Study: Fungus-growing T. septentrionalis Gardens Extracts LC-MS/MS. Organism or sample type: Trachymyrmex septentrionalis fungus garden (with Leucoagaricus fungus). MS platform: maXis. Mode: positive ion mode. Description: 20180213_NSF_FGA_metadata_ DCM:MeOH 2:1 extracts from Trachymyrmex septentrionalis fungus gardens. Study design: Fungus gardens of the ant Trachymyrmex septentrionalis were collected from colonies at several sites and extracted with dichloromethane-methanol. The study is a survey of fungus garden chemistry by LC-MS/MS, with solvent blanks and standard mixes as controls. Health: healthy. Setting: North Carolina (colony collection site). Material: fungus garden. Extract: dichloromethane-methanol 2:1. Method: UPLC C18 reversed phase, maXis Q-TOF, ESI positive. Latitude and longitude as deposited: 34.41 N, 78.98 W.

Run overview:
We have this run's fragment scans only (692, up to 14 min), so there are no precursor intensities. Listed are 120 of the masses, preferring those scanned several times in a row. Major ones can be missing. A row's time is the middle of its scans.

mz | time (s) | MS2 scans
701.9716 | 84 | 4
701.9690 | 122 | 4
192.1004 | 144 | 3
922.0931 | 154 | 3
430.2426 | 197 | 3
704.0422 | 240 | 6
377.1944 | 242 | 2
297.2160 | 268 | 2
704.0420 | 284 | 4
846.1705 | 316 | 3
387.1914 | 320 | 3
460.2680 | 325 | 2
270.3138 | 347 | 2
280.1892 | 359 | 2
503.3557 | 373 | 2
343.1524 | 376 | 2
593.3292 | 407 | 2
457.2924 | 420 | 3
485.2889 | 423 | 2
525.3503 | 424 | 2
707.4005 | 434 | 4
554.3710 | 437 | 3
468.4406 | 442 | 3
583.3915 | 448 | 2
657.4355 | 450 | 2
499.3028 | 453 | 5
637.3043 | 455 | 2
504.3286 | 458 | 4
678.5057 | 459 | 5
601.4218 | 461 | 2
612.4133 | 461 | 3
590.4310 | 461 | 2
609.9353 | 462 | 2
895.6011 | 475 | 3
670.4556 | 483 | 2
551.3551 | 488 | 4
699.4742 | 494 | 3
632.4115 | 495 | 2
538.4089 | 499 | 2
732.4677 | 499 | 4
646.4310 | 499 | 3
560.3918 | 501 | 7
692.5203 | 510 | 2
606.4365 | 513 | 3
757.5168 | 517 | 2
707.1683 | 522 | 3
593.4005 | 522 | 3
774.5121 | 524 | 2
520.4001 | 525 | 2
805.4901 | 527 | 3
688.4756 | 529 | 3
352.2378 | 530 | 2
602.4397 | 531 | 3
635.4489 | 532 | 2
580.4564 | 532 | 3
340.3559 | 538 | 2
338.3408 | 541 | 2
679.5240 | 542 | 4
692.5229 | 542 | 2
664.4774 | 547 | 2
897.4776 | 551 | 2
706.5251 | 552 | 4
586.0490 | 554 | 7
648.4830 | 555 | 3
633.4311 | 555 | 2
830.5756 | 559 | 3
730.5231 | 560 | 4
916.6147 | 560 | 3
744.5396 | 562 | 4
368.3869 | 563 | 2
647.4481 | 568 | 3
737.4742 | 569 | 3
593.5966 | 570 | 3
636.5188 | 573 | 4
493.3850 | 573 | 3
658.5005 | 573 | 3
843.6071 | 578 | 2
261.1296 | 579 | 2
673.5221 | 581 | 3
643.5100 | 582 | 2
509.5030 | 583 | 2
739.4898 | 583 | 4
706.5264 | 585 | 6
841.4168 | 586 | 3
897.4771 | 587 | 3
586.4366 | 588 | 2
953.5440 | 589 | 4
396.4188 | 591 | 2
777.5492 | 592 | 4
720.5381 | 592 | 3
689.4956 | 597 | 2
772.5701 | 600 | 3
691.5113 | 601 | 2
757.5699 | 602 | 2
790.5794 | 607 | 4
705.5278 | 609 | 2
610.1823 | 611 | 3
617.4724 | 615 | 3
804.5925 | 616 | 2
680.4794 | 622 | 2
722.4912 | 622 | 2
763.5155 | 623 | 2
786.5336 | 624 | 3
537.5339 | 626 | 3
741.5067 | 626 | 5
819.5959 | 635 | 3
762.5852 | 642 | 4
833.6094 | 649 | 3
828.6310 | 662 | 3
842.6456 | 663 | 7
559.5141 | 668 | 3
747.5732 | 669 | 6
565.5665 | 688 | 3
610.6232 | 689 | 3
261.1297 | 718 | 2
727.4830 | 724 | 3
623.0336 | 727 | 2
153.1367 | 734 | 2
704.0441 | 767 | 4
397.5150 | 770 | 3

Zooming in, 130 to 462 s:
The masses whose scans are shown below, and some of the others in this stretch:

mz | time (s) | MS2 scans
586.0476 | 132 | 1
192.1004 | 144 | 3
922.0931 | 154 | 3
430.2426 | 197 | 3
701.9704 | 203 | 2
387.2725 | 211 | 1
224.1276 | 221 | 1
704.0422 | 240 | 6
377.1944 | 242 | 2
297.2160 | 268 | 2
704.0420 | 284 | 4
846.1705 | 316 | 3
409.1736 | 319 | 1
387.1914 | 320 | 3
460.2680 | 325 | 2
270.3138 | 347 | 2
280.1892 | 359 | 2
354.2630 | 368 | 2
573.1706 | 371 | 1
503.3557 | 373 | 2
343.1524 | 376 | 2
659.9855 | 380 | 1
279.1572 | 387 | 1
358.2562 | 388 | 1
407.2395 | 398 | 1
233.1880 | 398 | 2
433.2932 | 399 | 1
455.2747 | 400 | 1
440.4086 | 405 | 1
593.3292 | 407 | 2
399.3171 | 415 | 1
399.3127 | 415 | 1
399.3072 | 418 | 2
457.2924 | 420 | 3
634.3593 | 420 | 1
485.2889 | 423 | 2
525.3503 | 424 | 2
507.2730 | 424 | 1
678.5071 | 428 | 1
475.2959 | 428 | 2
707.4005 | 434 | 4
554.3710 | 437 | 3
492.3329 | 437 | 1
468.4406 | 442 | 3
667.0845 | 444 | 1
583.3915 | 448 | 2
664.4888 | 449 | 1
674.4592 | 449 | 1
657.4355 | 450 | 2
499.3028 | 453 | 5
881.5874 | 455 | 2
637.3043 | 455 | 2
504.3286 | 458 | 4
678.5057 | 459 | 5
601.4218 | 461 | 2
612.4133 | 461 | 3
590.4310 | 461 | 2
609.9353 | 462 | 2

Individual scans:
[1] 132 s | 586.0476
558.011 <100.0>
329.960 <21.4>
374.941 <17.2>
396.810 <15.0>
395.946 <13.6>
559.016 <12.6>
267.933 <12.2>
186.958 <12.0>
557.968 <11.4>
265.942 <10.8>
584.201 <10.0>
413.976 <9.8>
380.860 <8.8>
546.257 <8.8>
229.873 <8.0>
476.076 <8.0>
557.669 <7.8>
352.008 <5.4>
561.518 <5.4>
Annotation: Candidate ion formulas, none certain: C15H23N3NaO16P2+, score 0.29.

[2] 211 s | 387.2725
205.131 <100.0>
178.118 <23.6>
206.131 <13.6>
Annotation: The ion is C20H36N4NaO2+. (p = 0.98).
Peak assignments: 205.131 = C10H18N2NaO+

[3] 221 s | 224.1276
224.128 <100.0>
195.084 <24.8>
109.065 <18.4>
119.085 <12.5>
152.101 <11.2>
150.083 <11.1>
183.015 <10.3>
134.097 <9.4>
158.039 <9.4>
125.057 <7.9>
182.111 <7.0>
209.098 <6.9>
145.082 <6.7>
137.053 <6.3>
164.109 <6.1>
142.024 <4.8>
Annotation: Tentative composition C12H18NO3+. A better scan would help confirm this.

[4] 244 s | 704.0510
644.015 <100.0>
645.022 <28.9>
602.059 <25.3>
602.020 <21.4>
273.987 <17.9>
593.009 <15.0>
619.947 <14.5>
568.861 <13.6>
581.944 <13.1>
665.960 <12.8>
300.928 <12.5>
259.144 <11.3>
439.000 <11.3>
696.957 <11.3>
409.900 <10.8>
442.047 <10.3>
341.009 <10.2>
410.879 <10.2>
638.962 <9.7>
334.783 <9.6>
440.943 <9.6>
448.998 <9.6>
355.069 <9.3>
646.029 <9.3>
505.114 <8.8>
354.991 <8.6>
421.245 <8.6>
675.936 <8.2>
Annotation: Formula C18H20F3N3O23 ([M+H]+), rings plus double bonds: 9. No structure assigned.
Peak assignments: 581.944 = C9H7F3N3O23+

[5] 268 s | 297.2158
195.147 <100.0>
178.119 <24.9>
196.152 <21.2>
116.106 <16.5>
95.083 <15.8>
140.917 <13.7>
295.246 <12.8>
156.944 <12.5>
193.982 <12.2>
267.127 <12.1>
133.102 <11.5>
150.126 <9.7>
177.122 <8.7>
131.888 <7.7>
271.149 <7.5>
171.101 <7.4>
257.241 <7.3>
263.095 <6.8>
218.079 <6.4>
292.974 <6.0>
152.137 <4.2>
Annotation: Tentative composition C16H29N2O3+. A better scan would help confirm this.

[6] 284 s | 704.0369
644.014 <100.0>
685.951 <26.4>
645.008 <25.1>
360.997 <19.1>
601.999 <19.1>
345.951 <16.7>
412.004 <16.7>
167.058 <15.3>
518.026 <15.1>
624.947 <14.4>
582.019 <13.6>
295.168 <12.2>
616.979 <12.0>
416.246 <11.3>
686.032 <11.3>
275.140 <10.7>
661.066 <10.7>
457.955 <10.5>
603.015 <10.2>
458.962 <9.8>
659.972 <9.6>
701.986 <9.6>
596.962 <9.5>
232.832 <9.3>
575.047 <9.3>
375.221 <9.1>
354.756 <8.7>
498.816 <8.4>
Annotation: Losses from the precursor: H2O to 686.032, C2H4O2 to 644.014.

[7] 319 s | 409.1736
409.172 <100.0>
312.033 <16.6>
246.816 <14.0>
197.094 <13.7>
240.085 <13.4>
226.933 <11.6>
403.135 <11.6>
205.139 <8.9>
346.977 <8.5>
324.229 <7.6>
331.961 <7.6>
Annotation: Tentative composition C21H26N2NaO5+. Another ion of the same compound would help confirm this.

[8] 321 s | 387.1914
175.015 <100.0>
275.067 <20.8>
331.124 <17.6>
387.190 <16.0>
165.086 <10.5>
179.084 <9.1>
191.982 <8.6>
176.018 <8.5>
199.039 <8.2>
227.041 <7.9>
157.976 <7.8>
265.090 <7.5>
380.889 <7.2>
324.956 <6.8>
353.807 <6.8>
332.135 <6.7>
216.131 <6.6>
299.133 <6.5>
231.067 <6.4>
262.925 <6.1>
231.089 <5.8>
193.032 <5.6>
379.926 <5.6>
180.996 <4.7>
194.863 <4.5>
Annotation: Tentatively C#CCCCCC(=O)NC(=O)CC(NC(=O)CCc1ccc(C)cc1)C(=O)O or a related isomer (C21H26N2O5, [M+H]+). A better scan would help confirm this. (p = 0.55).
Peak assignments: 199.039 = C12H7O3+; 231.067 = C13H11O4+; 275.067 = C13H11N2O5+; 387.190 = C21H27N2O5+ (precursor)
Ranked candidates for C21H26N2O5 [M+H]+: C#CCCCCC(=O)NC(=O)CC(NC(=O)CCc1ccc(C)cc1)C(=O)O 0.31; not listed 0.69

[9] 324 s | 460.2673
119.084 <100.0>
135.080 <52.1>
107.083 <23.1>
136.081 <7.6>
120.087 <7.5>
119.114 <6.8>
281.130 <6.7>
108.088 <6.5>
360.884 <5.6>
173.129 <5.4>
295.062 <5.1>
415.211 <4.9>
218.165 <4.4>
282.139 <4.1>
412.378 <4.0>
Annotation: The ion is C26H38NO6+. A better scan would help confirm this. Some main peaks are unassigned, so the spectrum may be mixed.

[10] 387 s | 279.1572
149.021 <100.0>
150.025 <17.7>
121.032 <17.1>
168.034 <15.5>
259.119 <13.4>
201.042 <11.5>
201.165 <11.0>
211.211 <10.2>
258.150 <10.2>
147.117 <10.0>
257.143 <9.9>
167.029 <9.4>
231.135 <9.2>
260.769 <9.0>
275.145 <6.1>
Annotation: The ion is C16H23O4+. A better scan would help confirm this. Some main peaks are unassigned, so the spectrum may be mixed.

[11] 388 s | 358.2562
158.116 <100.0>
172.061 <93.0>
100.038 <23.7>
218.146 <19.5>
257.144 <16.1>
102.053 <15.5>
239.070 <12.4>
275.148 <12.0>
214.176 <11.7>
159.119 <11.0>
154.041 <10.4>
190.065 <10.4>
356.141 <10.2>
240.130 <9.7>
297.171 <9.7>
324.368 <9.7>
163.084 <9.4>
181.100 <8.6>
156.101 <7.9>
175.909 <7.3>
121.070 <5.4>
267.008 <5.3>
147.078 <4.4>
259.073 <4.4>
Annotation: Tentative composition C19H36NO5+. A better scan would help confirm this. Some main peaks are unassigned, so the spectrum may be mixed.

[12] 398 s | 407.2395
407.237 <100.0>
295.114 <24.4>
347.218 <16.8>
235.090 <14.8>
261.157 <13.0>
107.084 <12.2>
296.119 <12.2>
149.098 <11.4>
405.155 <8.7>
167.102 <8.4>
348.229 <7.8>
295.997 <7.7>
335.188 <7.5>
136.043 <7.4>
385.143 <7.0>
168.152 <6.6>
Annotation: Tentative composition C21H36NaO6+.

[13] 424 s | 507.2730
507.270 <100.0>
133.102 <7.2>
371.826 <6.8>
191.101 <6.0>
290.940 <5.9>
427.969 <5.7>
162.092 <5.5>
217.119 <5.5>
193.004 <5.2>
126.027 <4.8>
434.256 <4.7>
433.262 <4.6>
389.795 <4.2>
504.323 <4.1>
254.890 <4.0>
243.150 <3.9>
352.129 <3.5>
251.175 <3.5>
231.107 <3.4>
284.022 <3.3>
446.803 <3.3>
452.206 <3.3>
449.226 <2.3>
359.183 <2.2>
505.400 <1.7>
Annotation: Tentative composition C29H40NaO6+. Another ion of the same compound would help confirm this.

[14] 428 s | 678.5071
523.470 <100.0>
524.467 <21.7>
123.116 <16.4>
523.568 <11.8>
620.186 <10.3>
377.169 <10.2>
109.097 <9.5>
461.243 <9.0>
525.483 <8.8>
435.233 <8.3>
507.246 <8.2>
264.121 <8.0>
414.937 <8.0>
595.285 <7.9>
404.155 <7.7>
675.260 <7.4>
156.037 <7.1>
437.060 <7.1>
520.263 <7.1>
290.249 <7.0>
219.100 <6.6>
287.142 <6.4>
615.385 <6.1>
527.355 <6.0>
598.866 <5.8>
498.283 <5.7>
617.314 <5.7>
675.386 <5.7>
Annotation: Tentative composition C36H73NO8P+. (p = 0.83). Class: Glycerophospholipids.
Peak assignments: 123.116 = C9H15+; 219.100 = C13H15O3+; 290.249 = C19H32NO+; 523.470 = C33H63O4+; 524.467 = C32H62NO4+

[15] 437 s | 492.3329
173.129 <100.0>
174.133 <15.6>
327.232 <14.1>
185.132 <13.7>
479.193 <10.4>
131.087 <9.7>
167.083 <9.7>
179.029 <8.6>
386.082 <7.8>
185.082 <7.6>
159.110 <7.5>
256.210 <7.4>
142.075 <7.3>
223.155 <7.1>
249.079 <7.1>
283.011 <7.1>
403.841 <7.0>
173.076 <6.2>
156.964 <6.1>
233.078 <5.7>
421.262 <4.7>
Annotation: Tentative composition C28H46NO6+. Another ion of the same compound would help confirm this. Some main peaks are unassigned, so the spectrum may be mixed.

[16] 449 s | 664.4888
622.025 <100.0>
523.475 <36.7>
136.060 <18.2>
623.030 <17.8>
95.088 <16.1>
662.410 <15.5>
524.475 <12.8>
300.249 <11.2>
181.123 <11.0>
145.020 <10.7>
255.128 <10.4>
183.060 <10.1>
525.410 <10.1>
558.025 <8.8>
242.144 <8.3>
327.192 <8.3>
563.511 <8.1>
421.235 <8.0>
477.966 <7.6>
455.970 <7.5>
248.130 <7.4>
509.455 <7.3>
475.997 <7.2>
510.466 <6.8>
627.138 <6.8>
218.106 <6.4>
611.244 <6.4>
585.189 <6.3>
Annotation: [M+H]+ of PE 30:0, C35H70NO8P (rule-based lipid annotation).
Peak assignments: 136.060 = C4H10NO4+; 181.123 = C11H17O2+; 255.128 = C16H17NO2+•; 327.192 = C14H32O6P+; 421.235 = C20H38O7P+; 509.455 = C32H61O4+; 523.475 = C33H63O4+

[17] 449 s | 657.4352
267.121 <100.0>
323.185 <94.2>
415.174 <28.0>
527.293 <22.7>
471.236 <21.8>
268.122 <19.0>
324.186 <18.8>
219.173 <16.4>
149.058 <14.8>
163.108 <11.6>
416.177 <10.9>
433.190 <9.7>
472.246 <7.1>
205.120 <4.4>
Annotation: [M+H]+ of C39H60O8; best candidate, uncertain: CC(C)(C)c1cc(CCC(=O)OCC(CO)(CO)COC(=O)CCc2cc(C(C)(C)C)c(O)c(C(C)(C)C)c2)cc(C(C)(C)C)c1O. (p = 0.64).
Peak assignments: 219.173 = C15H23O+; 267.121 = C14H19O5+; 323.185 = C18H27O5+; 415.174 = C23H27O7+; 471.236 = C27H35O7+
Ranked candidates for C39H60O8 [M+H]+: CC(C)(C)c1cc(CCC(=O)OCC(CO)(CO)COC(=O)CCc2cc(C(C)(C)C)c(O)c(C(C)(C)C)c2)cc(C(C)(C)C)c1O 0.64; CC(C)(C)c1cc(CCC(=O)OCC(C)(COC(=O)CCc2cc(C(C)(C)C)c(O)c(C(C)(C)C)c2)C(O)O)cc(C(C)(C)C)c1O 0.07; not listed 0.29

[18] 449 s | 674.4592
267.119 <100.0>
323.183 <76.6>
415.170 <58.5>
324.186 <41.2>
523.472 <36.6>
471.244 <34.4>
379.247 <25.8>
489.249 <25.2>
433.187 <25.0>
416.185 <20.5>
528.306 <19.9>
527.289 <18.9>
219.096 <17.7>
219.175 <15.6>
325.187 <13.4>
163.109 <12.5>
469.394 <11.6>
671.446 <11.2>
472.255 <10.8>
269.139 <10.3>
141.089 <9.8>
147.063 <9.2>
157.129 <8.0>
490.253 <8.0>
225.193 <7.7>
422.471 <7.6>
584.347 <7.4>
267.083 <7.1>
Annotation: Appears at about the same time as scan 17, and together they fit one molecule, C39H60O8, as [M+H]+ there and [M+NH4]+ here. That would make the ion C39H64NO8+.

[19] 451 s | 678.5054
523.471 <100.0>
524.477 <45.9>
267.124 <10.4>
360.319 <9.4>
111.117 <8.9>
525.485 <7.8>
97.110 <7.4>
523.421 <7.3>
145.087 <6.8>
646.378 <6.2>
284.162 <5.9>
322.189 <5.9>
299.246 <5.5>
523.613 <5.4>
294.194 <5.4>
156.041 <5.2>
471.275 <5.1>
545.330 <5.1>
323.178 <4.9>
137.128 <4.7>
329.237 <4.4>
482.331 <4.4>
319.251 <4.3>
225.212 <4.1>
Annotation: The ion is C36H73NO8P+. (p = 0.98). Class: Glycerophospholipids.
Peak assignments: 111.117 = C8H15+; 145.087 = C7H13O3+; 267.124 = C14H19O5+; 284.162 = C11H27NO5P+; 523.471 = C33H63O4+; 525.485 = C33H65O4+

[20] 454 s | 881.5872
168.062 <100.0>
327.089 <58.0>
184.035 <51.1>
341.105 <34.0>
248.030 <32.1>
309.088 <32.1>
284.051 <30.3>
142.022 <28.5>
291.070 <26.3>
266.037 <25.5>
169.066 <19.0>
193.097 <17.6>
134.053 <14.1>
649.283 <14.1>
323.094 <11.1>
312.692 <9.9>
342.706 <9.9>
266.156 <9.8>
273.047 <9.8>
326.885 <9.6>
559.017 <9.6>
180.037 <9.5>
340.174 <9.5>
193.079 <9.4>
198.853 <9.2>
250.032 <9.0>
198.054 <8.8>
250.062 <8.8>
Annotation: Tentative composition C56H81O8+. Another ion of the same compound would help confirm this.

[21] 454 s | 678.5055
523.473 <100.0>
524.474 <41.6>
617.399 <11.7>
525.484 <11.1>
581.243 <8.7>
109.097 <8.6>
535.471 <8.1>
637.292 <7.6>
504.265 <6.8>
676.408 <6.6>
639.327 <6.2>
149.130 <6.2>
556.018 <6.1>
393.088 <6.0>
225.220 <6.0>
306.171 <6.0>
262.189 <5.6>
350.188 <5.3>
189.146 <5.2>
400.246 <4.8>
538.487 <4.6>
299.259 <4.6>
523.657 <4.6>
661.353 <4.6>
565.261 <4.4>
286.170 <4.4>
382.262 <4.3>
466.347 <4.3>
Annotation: Likely formula C36H69O8P ([M+NH4]+, ion C36H73NO8P+). (p = 0.82). Class: Glycerophospholipids.
Peak assignments: 225.220 = C15H29O+; 299.259 = C18H35O3+; 306.171 = C17H24NO4+; 400.246 = C17H39NO7P+; 523.473 = C33H63O4+; 535.471 = C34H63O4+

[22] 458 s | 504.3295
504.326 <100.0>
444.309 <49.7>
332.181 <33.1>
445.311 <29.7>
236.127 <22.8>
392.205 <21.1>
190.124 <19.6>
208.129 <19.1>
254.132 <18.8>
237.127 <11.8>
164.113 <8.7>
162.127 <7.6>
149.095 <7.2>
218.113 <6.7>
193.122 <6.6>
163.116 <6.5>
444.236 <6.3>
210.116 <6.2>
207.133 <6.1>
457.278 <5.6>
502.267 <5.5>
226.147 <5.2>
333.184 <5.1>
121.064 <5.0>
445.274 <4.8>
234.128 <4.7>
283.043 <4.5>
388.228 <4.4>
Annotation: Likely formula C27H47NO6 ([M+Na]+, ion C27H47NNaO6+). A better scan would help confirm this. (p = 0.87).
Peak assignments: 121.064 = C8H9O+; 149.095 = C8H14NaO+; 162.127 = C11H16N+; 190.124 = C12H16NO+; 193.122 = C12H17O2+; 208.129 = C10H19NNaO2+; 234.128 = C17H16N+; 392.205 = C19H31NNaO6+; 444.309 = C25H43NNaO4+

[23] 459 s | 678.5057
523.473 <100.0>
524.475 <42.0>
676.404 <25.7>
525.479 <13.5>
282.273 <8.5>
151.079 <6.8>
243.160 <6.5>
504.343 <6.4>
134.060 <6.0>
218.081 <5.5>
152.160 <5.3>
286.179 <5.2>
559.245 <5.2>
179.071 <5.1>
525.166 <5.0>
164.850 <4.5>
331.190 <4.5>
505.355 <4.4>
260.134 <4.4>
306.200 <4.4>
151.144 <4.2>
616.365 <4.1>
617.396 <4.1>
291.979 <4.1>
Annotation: The ion is C36H73NO8P+. (p = 0.98). Class: Glycerophospholipids.
Peak assignments: 134.060 = C8H8NO+; 179.071 = C10H11O3+; 218.081 = C12H12NO3+; 243.160 = C13H23O4+; 504.343 = C26H51NO6P+; 523.473 = C33H63O4+

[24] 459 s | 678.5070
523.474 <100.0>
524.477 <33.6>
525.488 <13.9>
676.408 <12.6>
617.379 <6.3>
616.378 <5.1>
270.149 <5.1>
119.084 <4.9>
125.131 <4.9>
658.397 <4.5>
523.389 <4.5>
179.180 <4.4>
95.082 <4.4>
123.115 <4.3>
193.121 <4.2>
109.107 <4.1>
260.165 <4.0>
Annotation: The ion is C36H73NO8P+. (p = 0.97). Class: Glycerophospholipids.
Peak assignments: 179.180 = C13H23+; 193.121 = C12H17O2+; 260.165 = C16H22NO2+; 523.474 = C33H63O4+; 525.488 = C33H65O4+

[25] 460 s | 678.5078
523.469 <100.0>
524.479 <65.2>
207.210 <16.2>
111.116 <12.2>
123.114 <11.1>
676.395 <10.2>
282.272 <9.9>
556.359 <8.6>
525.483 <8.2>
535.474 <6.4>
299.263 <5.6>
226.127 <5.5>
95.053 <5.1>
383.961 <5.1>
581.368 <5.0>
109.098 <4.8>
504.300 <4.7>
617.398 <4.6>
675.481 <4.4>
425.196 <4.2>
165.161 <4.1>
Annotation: The ion is C36H73NO8P+. (p = 0.98). Class: Glycerophospholipids.
Peak assignments: 111.116 = C8H15+; 207.210 = C15H27+; 523.469 = C33H63O4+; 535.474 = C34H63O4+

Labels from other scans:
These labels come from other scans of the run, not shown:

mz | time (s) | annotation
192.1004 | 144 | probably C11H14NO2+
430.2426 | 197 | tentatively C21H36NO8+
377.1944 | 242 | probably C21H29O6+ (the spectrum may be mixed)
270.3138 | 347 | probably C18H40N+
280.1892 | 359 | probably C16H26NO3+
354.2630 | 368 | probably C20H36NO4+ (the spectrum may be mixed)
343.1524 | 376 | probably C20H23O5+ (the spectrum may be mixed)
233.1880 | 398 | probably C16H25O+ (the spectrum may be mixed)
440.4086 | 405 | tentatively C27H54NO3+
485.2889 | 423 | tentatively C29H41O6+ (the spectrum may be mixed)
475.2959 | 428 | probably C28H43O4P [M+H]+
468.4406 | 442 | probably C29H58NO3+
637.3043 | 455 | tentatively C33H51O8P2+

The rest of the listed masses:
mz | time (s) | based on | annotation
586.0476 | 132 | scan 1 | no label
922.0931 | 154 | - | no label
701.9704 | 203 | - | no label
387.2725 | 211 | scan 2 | C20H36N4NaO2+
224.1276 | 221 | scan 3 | tentatively C12H18NO3+
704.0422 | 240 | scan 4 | probably C18H20F3N3O23 [M+H]+
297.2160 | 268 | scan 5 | tentatively C16H29N2O3+
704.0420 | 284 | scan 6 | no label
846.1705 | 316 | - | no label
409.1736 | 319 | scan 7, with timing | probably [M+Na]+ of the molecule that gives 387.1914 (C21H26N2O5)
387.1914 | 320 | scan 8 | tentatively C#CCCCCC(=O)NC(=O)CC(NC(=O)CCc1ccc(C)cc1)C(=O)O or an isomer, C21H26N2O5 [M+H]+
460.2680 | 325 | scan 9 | probably C26H38NO6+ (the spectrum may be mixed)
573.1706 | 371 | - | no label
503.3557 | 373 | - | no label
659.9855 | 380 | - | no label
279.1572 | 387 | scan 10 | probably C16H23O4+ (the spectrum may be mixed)
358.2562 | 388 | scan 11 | tentatively C19H36NO5+ (the spectrum may be mixed)
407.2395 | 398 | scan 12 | tentatively C21H36NaO6+
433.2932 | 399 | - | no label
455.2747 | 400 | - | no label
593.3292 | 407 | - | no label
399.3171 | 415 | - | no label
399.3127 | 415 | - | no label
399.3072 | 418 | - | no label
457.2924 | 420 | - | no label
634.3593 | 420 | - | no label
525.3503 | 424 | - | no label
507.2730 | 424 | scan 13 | tentatively C29H40NaO6+
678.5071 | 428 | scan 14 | tentatively C36H73NO8P+
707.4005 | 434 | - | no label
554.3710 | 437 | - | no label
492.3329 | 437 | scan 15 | tentatively C28H46NO6+ (the spectrum may be mixed)
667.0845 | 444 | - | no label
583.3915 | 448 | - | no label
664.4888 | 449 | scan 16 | PE 30:0, C35H70NO8P [M+H]+
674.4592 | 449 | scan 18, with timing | probably [M+NH4]+ of the molecule that gives 657.4355 (C39H60O8), usually a lab contaminant
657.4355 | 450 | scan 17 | tentatively CC(C)(C)c1cc(CCC(=O)OCC(CO)(CO)COC(=O)CCc2cc(C(C)(C)C)c(O)c(C(C)(C)C)c2)cc(C(C)(C)C)c1O, C39H60O8 [M+H]+, usually a lab contaminant
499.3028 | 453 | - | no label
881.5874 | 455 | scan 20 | tentatively C56H81O8+
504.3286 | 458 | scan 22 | probably C27H47NO6 [M+Na]+
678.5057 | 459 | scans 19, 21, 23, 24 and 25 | probably C36H69O8P [M+NH4]+
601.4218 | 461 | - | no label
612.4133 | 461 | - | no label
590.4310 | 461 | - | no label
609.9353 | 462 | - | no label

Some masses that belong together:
- At 320 s, 2 masses probably come from one molecule, tentatively C#CCCCCC(=O)NC(=O)CC(NC(=O)CCc1ccc(C)cc1)C(=O)O or an isomer (C21H26N2O5): 387.1914 [M+H]+ and 409.1736 [M+Na]+.
- At 450 s, 2 masses probably come from one molecule, tentatively CC(C)(C)c1cc(CCC(=O)OCC(CO)(CO)COC(=O)CCc2cc(C(C)(C)C)c(O)c(C(C)(C)C)c2)cc(C(C)(C)C)c1O (C39H60O8), usually a lab contaminant: 657.4355 [M+H]+ and 674.4592 [M+NH4]+.